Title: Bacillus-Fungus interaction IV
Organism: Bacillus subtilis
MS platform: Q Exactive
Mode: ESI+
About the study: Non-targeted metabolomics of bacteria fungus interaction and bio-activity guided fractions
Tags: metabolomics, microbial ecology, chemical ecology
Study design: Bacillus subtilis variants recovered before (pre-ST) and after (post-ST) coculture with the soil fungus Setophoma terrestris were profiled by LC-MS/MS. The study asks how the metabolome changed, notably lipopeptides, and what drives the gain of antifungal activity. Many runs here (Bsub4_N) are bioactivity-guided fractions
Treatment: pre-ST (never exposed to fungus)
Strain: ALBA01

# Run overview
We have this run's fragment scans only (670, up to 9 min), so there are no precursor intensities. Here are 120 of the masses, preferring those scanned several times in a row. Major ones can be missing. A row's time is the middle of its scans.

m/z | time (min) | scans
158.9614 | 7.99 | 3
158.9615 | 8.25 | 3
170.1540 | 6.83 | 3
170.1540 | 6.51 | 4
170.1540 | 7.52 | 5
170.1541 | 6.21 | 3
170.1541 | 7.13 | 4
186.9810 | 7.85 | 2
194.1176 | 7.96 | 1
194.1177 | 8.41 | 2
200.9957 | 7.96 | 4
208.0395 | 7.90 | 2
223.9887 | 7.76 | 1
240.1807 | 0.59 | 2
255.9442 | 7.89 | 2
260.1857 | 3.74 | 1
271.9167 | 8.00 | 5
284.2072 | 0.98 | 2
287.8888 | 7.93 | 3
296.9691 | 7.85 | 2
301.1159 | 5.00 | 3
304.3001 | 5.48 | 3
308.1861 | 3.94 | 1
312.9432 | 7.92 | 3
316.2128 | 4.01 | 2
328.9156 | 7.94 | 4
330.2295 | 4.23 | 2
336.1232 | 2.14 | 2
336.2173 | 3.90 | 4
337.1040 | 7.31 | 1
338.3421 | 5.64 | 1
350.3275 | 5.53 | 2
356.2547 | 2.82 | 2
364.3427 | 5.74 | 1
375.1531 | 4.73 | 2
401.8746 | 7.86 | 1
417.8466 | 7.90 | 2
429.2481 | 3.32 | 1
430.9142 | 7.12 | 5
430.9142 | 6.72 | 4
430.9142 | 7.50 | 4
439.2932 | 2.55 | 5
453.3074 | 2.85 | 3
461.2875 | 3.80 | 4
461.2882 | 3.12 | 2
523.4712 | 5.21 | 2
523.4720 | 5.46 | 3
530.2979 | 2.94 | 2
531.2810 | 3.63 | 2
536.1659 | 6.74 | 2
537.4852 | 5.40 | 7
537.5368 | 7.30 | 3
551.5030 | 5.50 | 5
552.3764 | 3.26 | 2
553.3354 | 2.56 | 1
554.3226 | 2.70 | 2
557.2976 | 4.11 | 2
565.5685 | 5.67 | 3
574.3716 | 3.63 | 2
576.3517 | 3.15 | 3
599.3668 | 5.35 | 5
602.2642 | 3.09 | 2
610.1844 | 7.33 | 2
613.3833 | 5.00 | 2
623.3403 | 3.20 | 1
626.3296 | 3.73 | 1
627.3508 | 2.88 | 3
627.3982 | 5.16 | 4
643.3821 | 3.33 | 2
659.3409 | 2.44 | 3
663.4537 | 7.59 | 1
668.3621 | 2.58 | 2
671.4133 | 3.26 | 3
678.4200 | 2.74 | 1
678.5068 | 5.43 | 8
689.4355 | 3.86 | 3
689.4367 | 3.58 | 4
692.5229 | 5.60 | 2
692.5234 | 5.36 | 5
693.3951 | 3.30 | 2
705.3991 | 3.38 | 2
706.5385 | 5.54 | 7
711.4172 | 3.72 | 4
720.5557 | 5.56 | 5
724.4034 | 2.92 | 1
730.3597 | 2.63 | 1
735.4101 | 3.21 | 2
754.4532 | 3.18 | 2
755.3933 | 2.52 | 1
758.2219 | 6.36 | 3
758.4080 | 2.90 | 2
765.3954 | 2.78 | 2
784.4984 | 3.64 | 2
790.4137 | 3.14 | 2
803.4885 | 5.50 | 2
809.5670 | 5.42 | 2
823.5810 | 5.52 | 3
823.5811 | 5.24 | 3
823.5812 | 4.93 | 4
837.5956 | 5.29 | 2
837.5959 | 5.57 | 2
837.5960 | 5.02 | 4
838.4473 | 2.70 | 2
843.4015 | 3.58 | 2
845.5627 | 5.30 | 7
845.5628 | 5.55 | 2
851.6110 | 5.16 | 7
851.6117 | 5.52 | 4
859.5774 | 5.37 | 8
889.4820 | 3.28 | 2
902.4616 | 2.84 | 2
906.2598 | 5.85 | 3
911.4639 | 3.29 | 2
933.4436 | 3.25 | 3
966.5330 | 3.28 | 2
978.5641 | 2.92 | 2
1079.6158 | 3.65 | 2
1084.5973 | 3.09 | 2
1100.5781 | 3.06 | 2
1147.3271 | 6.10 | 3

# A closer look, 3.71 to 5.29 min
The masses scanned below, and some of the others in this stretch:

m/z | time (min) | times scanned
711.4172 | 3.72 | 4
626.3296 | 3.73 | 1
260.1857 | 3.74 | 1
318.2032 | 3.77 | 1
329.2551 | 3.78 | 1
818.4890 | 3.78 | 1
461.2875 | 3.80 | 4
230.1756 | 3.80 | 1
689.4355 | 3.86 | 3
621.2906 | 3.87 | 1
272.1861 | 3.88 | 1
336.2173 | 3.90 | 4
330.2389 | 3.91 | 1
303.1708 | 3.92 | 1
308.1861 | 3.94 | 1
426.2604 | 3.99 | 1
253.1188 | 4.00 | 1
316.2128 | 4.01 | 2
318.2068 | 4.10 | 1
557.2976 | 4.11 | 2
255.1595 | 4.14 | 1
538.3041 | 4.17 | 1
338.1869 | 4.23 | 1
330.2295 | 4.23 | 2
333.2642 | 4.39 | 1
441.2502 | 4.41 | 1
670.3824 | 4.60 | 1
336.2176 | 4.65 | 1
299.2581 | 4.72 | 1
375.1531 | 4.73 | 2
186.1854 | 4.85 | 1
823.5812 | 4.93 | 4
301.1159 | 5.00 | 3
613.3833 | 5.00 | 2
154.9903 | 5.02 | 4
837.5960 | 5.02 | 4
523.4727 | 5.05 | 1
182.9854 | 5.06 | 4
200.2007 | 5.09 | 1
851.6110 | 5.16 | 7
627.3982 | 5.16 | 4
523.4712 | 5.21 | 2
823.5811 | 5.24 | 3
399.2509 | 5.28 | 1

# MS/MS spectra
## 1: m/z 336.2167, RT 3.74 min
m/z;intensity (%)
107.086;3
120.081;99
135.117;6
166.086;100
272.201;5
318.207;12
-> Ion C19H30NO4+, likely [M+H]+ of C19H29NO4; structure open. (p = 0.99).
Chance of each structure for C19H29NO4 [M+H]+: CC(O)CCCCCCCC(=O)NC(Cc1ccccc1)C(=O)O (in silico): 9%; 3-hydroxydecanoyl phenylalanine, CCCCCCCC(O)CC(=O)NC(Cc1ccccc1)C(=O)O (in silico): 4%; something else: 87%
Peak assignments: 318.207 C19H28NO3+ (loss of H2O); 272.201 C18H26NO+ (loss of CH2O2 + H2O); 166.086 C9H12NO2+; 135.117 C10H15+; 120.081 C8H10N+

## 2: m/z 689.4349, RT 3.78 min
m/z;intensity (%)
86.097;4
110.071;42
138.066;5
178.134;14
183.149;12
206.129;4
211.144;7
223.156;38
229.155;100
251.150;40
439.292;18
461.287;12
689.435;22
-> Tentatively CC(C)CC(NC(=O)C1CCCN1C(=O)C(CC(C)C)NC(=O)C1CCCN1C(=O)C(CC(C)C)NC(=O)C(N)Cc1cnc[nH]1)C(=O)O or a related isomer (C34H56N8O7, [M+H]+). (p = 0.51).
Chance of each structure for C34H56N8O7 [M+H]+: CC(C)CC(NC(=O)C1CCCN1C(=O)C(CC(C)C)NC(=O)C1CCCN1C(=O)C(CC(C)C)NC(=O)C(N)Cc1cnc[nH]1)C(=O)O: 19%; CC(C)CC(N)C(=O)NC(Cc1cnc[nH]1)C(=O)NC(CC(C)C)C(=O)N1CCCC1C(=O)NC(CC(C)C)C(=O)N1CCCC1C(=O)O: 4%; something else: 77%
Peak assignments: 689.435 precursor; 461.287 C23H37N6O4+; 251.150 C12H19N4O2+; 229.155 C11H21N2O3+; 223.156 C11H19N4O+; 211.144 C11H19N2O2+; 183.149 C10H19N2O+; 178.134 C10H16N3+; 138.066 C6H8N3O+; 110.071 C5H8N3+

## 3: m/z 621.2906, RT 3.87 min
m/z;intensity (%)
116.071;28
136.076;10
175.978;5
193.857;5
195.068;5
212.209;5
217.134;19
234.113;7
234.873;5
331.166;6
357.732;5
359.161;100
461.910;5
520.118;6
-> Ion C33H41N4O8+, likely [M+H]+ of C33H40N4O8; structure open. (p = 0.89).
Peak assignments: 359.161 C19H23N2O5+; 331.166 C18H23N2O4+; 234.113 C13H16NO3+; 217.134 C13H17N2O+; 136.076 C8H10NO+; 116.071 C5H10NO2+

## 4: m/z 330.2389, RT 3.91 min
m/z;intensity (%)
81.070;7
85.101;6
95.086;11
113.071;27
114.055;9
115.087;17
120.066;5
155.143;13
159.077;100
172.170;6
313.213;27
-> Level 2: C16H31N3O4 | [M+H]+ | CCCCCCCCCC(=O)NC(CCCNC(N)=O)C(=O)O.
Peak assignments: 313.213 C16H29N2O4+ (loss of NH3); 172.170 C10H22NO+ (piece *NC(=O)CCCCCCCCC); 159.077 C6H11N2O3+ (piece *C(CCCNC(N)=O)C(=O)O); 155.143 C10H19O+ (piece *C(=O)CCCCCCCCC); 115.087 C5H11N2O+; 114.055 C5H8NO2+; 113.071 C5H9N2O+; 95.086 C7H11+; 85.101 C6H13+ (piece *CCCCCC); 81.070 C6H9+

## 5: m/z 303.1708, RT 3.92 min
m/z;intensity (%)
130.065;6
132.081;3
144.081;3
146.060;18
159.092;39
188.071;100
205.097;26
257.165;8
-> Ion C17H23N2O3+, likely [M+H]+ of C17H22N2O3; structure open. (p = 1.00). Likely class: Carboxylic acids and derivatives.
Chance of each structure for C17H22N2O3 [M+H]+: 2-(hexanoylamino)-3-(1H-indol-3-yl)propanoic acid, CCCCCC(=O)NC(Cc1c[nH]c2ccccc12)C(=O)O (in silico): 9%; 3-(1H-indol-3-yl)-2-(3-methylpentanoylamino)propanoic acid, CCC(C)CC(=O)NC(Cc1c[nH]c2ccccc12)C(=O)O: 8%; CC(C)C(C)C(=O)NC(Cc1c[nH]c2ccccc12)C(=O)O: 7%; something else: 76%
Peak assignments: 257.165 C16H21N2O+ (loss of CH2O2); 205.097 C11H13N2O2+ (loss of C6H10O); 188.071 C11H10NO2+; 159.092 C10H11N2+; 146.060 C9H8NO+; 130.065 C9H8N+

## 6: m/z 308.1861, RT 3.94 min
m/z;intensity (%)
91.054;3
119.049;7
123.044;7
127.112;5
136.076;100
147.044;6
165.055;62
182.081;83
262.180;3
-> Putatively Tyr-C8:0 (C17H25NO4, [M+H]+): c1(O)ccc(CC(NC(=O)CCCCCCC)C(=O)O)cc1.
Peak assignments: 262.180 C16H24NO2+ (loss of CH2O2); 182.081 C9H12NO3+ (piece *NC(Cc1ccc(O)cc1)C(=O)O); 165.055 C9H9O3+ (piece *C(Cc1ccc(O)cc1)C(=O)O); 147.044 C9H7O2+; 136.076 C8H10NO+ tyrosine immonium; 127.112 C8H15O+ (piece *C(=O)CCCCCCC); 123.044 C7H7O2+; 119.049 C8H7O+; 91.054 C7H7+ benzyl/tropylium

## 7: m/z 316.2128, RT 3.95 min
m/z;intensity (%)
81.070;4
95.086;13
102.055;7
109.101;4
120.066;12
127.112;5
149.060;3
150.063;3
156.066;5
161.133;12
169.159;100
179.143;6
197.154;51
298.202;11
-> Ion C16H30NO5+, likely [M+H]+ of C16H29NO5; structure open. (p = 0.99). Likely class: Carboxylic acids and derivatives.
Peak assignments: 298.202 C16H28NO4+ (loss of H2O); 197.154 C12H21O2+; 179.143 C12H19O+; 169.159 C11H21O+; 161.133 C12H17+; 156.066 C7H10NO3+; 127.112 C8H15O+; 120.066 C4H10NO3+; 102.055 C4H8NO2+; 95.086 C7H11+

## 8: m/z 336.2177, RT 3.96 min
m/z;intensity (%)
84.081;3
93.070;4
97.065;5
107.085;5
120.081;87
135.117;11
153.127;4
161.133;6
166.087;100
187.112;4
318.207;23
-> Ion C19H30NO4+, likely [M+H]+ of C19H29NO4; structure open. (p = 0.98).
Chance of each structure for C19H29NO4 [M+H]+: CC(O)CCCCCCCC(=O)NC(Cc1ccccc1)C(=O)O (in silico): 9%; 3-hydroxydecanoyl phenylalanine, CCCCCCCC(O)CC(=O)NC(Cc1ccccc1)C(=O)O (in silico): 4%; something else: 87%
Peak assignments: 318.207 C19H28NO3+ (loss of H2O); 166.087 C9H12NO2+; 161.133 C12H17+; 153.127 C10H17O+; 135.117 C10H15+; 120.081 C8H10N+; 107.085 C8H11+; 97.065 C6H9O+

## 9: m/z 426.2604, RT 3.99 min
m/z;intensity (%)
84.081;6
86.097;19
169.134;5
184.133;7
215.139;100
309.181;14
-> Ion C21H36N3O6+, likely [M+H]+ of C21H35N3O6; structure open. (p = 0.76).
Peak assignments: 309.181 C16H25N2O4+; 215.139 C10H19N2O3+; 184.133 C10H18NO2+; 169.134 C9H17N2O+; 86.097 C5H12N+; 84.081 C5H10N+

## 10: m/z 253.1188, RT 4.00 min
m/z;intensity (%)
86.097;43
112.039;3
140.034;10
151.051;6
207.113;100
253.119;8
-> Ion C12H17N2O4+, likely [M+H]+ of C12H16N2O4; structure open. (p = 1.00). Likely class: Carboxylic acids and derivatives.
Chance of each structure for C12H16N2O4 [M+H]+: CCC(C)C(NC(=O)c1ncccc1O)C(=O)O: 16%; something else: 84%
Peak assignments: 253.119 precursor; 207.113 C11H15N2O2+ (loss of CH2O2); 151.051 C7H7N2O2+; 140.034 C6H6NO3+; 86.097 C5H12N+

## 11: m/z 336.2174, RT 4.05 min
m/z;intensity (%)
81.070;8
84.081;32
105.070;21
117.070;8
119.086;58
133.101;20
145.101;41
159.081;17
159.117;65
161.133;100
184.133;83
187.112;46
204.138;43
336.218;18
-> Ion formula C19H30NO4+; adduct and structure open. (p = 0.99).
Peak assignments: 336.218 precursor; 204.138 C13H18NO+; 187.112 C13H15O+; 184.133 C10H18NO2+; 161.133 C12H17+; 159.117 C12H15+; 159.081 C11H11O+; 145.101 C11H13+; 133.101 C10H13+; 119.086 C9H11+; 117.070 C9H9+; 105.070 C8H9+; 84.081 C5H10N+; 81.070 C6H9+

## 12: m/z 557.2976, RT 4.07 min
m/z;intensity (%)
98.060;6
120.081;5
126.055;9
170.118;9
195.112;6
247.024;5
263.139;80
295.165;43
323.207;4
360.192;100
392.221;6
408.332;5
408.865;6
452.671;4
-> Ion C29H41N4O7+, likely [M+H]+ of C29H40N4O7; structure open. (p = 0.99).
Peak assignments: 360.192 C19H26N3O4+; 295.165 C15H23N2O4+; 263.139 C14H19N2O3+; 195.112 C10H15N2O2+; 170.118 C9H16NO2+; 126.055 C6H8NO2+; 120.081 C8H10N+; 98.060 C5H8NO+

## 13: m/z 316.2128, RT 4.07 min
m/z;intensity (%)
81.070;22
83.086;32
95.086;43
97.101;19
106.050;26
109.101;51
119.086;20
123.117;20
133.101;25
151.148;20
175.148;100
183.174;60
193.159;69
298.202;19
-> Ion C16H30NO5+, likely [M+H]+ of C16H29NO5; structure open. (p = 0.94).
Peak assignments: 298.202 C16H28NO4+ (loss of H2O); 193.159 C13H21O+; 183.174 C12H23O+; 175.148 C13H19+; 151.148 C11H19+; 133.101 C10H13+; 123.117 C9H15+; 119.086 C9H11+; 109.101 C8H13+; 106.050 C3H8NO3+; 97.101 C7H13+; 95.086 C7H11+; 83.086 C6H11+; 81.070 C6H9+

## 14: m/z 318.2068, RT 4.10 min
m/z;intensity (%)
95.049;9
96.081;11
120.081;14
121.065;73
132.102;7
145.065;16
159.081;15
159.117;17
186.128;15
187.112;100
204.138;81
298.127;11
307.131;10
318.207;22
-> Ion formula C19H28NO3+; adduct and structure open. (p = 1.00).
Peak assignments: 318.207 precursor; 204.138 C13H18NO+; 187.112 C13H15O+; 186.128 C13H16N+; 159.117 C12H15+; 159.081 C11H11O+; 145.065 C10H9O+; 132.102 C6H14NO2+; 121.065 C8H9O+; 120.081 C8H10N+; 96.081 C6H10N+; 95.049 C6H7O+

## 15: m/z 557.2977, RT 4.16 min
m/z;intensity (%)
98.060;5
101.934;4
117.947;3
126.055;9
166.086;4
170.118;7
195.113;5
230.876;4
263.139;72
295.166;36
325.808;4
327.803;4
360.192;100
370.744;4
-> Ion C29H41N4O7+, likely [M+H]+ of C29H40N4O7; structure open. (p = 0.99).
Peak assignments: 360.192 C19H26N3O4+; 295.166 C15H23N2O4+; 263.139 C14H19N2O3+; 195.113 C10H15N2O2+; 170.118 C9H16NO2+; 166.086 C9H12NO2+; 126.055 C6H8NO2+; 98.060 C5H8NO+

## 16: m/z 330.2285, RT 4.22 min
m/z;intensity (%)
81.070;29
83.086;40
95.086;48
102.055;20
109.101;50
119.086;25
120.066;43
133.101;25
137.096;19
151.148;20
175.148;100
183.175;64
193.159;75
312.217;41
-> Ion C17H32NO5+, likely [M+H]+ of C17H31NO5; structure open. (p = 0.76).
Peak assignments: 312.217 C17H30NO4+ (loss of H2O); 193.159 C13H21O+; 183.175 C12H23O+; 175.148 C13H19+; 151.148 C11H19+; 137.096 C9H13O+; 133.101 C10H13+; 120.066 C4H10NO3+; 119.086 C9H11+; 109.101 C8H13+; 102.055 C4H8NO2+; 95.086 C7H11+; 83.086 C6H11+; 81.070 C6H9+

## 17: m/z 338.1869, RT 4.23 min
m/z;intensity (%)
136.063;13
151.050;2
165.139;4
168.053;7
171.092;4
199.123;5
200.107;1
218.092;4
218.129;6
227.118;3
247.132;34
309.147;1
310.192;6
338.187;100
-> Tentative composition C20H24N3O2+. (p = 0.85).
Peak assignments: 338.187 precursor; 310.192 C19H24N3O+ (loss of CO); 247.132 C13H17N3O2+•; 227.118 C14H15N2O+; 218.129 C12H16N3O+; 218.092 C11H12N3O2+; 200.107 C13H14NO+; 199.123 C13H15N2+; 171.092 C11H11N2+; 165.139 C10H17N2+; 151.050 C7H7N2O2+; 136.063 C7H8N2O+•

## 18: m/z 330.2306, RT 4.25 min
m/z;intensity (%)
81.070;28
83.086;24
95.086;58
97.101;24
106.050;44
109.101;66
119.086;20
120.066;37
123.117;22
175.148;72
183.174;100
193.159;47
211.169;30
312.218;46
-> By mass alone: 123.117 C9H15+, 119.086 C9H11+, 109.101 C8H13+, 97.101 C7H13+, 95.086 C7H11+, 83.086 C6H11+, 81.070 C6H9+. Candidate ion formulas, none certain: C16H33N3O2P+, score 0.86. The first would be C16H32N3O2P as [M+H]+.

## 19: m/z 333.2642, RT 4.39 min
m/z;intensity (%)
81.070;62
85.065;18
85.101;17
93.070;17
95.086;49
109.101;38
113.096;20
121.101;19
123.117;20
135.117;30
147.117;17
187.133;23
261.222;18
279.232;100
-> Ion C18H37O5+, likely [M+H]+ of C18H36O5; structure open. (p = 1.00). Likely class: Fatty Acyls.
Chance of each structure for C18H36O5 [M+H]+: 9,11,12-trihydroxyoctadecanoic acid, CCCCCCC(O)C(O)CC(O)CCCCCCCC(=O)O: 9%; 10,11,12-trihydroxyoctadecanoic acid, CCCCCCC(O)C(O)C(O)CCCCCCCCC(=O)O: 6%; 9,10,12-trihydroxyoctadecanoic acid, CCCCCCC(O)CC(O)C(O)CCCCCCCC(=O)O: 5%; something else: 80%
Peak assignments: 279.232 C18H31O2+ (loss of 3 H2O); 261.222 C18H29O+; 187.133 C10H19O3+; 147.117 C11H15+; 135.117 C10H15+; 123.117 C9H15+; 121.101 C9H13+; 113.096 C7H13O+; 109.101 C8H13+; 95.086 C7H11+; 93.070 C7H9+; 85.101 C6H13+; 85.065 C5H9O+; 81.070 C6H9+

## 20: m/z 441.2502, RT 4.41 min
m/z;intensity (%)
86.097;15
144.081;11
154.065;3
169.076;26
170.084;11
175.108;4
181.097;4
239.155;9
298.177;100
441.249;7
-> Ion C24H33N4O4+, likely [M+H]+ of C24H32N4O4; structure open. (p = 0.86).
Peak assignments: 441.249 precursor; 298.177 C14H24N3O4+; 239.155 C16H19N2+; 175.108 C7H15N2O3+; 170.084 C11H10N2+•; 169.076 C11H9N2+; 144.081 C10H10N+; 86.097 C5H12N+

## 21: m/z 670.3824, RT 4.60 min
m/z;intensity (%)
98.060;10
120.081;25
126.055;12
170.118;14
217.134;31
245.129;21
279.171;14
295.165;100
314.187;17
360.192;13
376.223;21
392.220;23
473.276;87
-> Ion C35H52N5O8+, likely [M+H]+ of C35H51N5O8; structure open. (p = 0.94). Likely class: Polypeptides.
Peak assignments: 473.276 C25H37N4O5+; 376.223 C20H30N3O4+; 360.192 C19H26N3O4+; 314.187 C18H24N3O2+; 295.165 C15H23N2O4+; 279.171 C15H23N2O3+; 245.129 C14H17N2O2+; 217.134 C13H17N2O+; 170.118 C9H16NO2+; 126.055 C6H8NO2+; 120.081 C8H10N+; 98.060 C5H8NO+

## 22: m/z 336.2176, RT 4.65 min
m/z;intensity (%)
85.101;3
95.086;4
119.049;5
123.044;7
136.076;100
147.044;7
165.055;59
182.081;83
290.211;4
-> C19H29NO4, seen as [M+H]+. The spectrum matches C10:0 N-Acyl Tyrosine, CCCCCCCCCC(=O)NC(Cc1ccc(O)cc1)C(=O)O (MSI level 2).
Peak assignments: 290.211 C18H28NO2+ (loss of CH2O2); 182.081 C9H12NO3+ (piece *NC(Cc1ccc(O)cc1)C(=O)O); 165.055 C9H9O3+ (piece *C(Cc1ccc(O)cc1)C(=O)O); 147.044 C9H7O2+; 136.076 C8H10NO+ tyrosine immonium; 123.044 C7H7O2+; 119.049 C8H7O+; 95.086 C7H11+; 85.101 C6H13+ (piece *CCCCCC)

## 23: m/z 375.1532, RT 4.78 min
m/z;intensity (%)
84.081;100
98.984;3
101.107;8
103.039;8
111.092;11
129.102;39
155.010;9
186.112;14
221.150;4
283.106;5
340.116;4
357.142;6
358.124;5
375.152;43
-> Candidate ion formulas, none certain: C17H24N2NaO6+, score 0.62. The first would be C17H24N2O6 as [M+Na]+. Assuming C17H24N2NaO6+: fragments: 357.142 C17H22N2NaO5+, 283.106 C14H16N2NaO3+, 186.112 C9H16NO3+, 129.102 C6H13N2O+, 111.092 C6H11N2+, 103.039 C4H7O3+, 101.107 C5H13N2+, 84.081 C5H10N+.

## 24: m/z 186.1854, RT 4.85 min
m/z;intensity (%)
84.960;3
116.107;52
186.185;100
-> Ion C11H24NO+, likely [M+H]+ of C11H23NO; structure open. (p = 0.94).
Chance of each structure for C11H23NO [M+H]+: CCC(C)CNC(=O)C(C)C(C)C (in silico): 12%; N-[(2S)-2-methylbutyl]hexanamide, CCCCCC(=O)NCC(C)CC: 8%; 3-methyl-N-(2-methylbutyl)pentanamide, CCC(C)CNC(=O)CC(C)CC: 8%; N-pentylhexanamide, CCCCCNC(=O)CCCCC: 7%; something else: 65%
Peak assignments: 186.185 precursor; 116.107 C6H14NO+ (loss of C5H10)

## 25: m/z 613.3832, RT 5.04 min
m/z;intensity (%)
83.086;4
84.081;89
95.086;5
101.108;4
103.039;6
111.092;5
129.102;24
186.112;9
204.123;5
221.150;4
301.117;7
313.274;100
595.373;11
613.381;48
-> Neutral losses: H2O to 595.373. Candidate ion formulas, none certain: C33H54N2NaO7+, score 0.77. The first would be C33H54N2O7 as [M+Na]+. Assuming C33H54N2NaO7+: assigned product ions: 595.373 C33H52N2NaO6+, 313.274 C19H37O3+, 301.117 C14H18N2NaO4+, 221.150 C9H21N2O4+, 204.123 C9H18NO4+, 186.112 C9H16NO3+, 129.102 C6H13N2O+, 111.092 C6H11N2+, 103.039 C4H7O3+, 95.086 C7H11+, 84.081 C5H10N+, 83.086 C6H11+.

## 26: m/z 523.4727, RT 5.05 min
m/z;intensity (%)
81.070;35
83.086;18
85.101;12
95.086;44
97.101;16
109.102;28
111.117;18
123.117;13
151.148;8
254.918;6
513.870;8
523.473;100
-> Tentative composition C33H63O4+. (p = 0.66).
Peak assignments: 523.473 precursor; 151.148 C11H19+; 123.117 C9H15+; 111.117 C8H15+; 109.102 C8H13+; 97.101 C7H13+; 95.086 C7H11+; 85.101 C6H13+; 83.086 C6H11+; 81.070 C6H9+

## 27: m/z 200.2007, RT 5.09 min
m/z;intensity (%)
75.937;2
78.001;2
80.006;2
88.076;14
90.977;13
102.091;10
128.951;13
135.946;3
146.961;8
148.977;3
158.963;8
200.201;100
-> Tentative composition C12H26NO+.

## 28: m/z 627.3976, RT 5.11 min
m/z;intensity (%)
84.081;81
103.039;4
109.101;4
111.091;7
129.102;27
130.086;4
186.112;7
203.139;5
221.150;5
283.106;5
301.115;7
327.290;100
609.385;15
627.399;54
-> By mass alone: 129.102 C6H13N2O+, 111.091 C6H11N2+, 84.081 C5H10N+. Often a marker: 84.081 (lysine or pipecolate immonium); isomers are possible. Candidate ion formulas, none certain: C34H56N2NaO7+, score 0.49; C29H60N2O10P+, score 0.45.

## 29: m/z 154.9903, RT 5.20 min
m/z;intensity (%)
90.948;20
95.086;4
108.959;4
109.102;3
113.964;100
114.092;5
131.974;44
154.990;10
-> Reads as iron adduct ion (FeC4H7N2O+). (p = 0.92)

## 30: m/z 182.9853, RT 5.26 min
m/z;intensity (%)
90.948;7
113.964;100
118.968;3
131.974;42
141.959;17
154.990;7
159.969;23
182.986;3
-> Likely inorganic or metal-containing ion. (p = 0.80)

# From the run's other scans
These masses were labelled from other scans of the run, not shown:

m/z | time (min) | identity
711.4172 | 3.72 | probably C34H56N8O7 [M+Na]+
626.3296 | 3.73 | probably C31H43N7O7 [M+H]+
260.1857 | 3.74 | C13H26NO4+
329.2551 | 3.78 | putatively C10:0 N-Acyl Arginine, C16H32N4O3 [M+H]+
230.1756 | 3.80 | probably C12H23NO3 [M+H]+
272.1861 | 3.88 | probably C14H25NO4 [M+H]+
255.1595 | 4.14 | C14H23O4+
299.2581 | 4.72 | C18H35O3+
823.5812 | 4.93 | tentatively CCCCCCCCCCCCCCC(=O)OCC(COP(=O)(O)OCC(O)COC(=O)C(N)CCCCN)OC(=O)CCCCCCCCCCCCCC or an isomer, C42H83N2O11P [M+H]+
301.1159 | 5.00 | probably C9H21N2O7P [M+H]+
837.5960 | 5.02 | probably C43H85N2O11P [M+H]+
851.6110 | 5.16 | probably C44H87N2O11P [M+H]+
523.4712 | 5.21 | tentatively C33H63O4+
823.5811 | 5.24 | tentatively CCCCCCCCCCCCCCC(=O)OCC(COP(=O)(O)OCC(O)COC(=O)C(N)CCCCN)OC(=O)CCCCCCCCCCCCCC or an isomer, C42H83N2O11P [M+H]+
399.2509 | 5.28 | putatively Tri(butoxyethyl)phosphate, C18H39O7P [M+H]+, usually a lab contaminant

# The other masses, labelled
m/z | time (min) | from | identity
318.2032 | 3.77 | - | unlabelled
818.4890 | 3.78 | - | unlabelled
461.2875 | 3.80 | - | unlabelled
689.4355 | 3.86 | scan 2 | tentatively CC(C)CC(NC(=O)C1CCCN1C(=O)C(CC(C)C)NC(=O)C1CCCN1C(=O)C(CC(C)C)NC(=O)C(N)Cc1cnc[nH]1)C(=O)O or an isomer, C34H56N8O7 [M+H]+
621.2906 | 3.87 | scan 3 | probably C33H40N4O8 [M+H]+
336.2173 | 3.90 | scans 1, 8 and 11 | probably C19H29NO4 [M+H]+
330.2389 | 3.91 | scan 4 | putatively CCCCCCCCCC(=O)NC(CCCNC(N)=O)C(=O)O, C16H31N3O4 [M+H]+
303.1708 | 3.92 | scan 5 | probably C17H22N2O3 [M+H]+
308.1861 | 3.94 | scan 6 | putatively Tyr-C8:0, C17H25NO4 [M+H]+
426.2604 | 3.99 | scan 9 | probably C21H35N3O6 [M+H]+
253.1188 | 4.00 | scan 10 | probably C12H16N2O4 [M+H]+
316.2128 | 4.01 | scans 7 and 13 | probably C16H29NO5 [M+H]+
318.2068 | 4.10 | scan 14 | C19H28NO3+
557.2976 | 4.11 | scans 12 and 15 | probably C29H40N4O7 [M+H]+
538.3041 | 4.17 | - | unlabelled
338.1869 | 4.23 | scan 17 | tentatively C20H24N3O2+
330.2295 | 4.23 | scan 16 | probably C17H31NO5 [M+H]+
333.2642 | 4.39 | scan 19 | probably C18H36O5 [M+H]+
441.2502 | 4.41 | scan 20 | probably C24H32N4O4 [M+H]+
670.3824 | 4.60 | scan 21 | probably C35H51N5O8 [M+H]+
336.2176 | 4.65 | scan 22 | putatively C10:0 N-Acyl Tyrosine, C19H29NO4 [M+H]+
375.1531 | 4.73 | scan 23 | unlabelled
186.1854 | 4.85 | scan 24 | probably C11H23NO [M+H]+
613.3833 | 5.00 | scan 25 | unlabelled
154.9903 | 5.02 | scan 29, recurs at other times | probably an iron adduct ion (perhaps background, or a peak's tail)
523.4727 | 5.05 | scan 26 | tentatively C33H63O4+
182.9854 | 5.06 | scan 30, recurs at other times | probably an inorganic or metal-containing ion (perhaps background, or a peak's tail)
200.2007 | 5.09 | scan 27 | tentatively C12H26NO+
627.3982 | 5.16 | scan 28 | unlabelled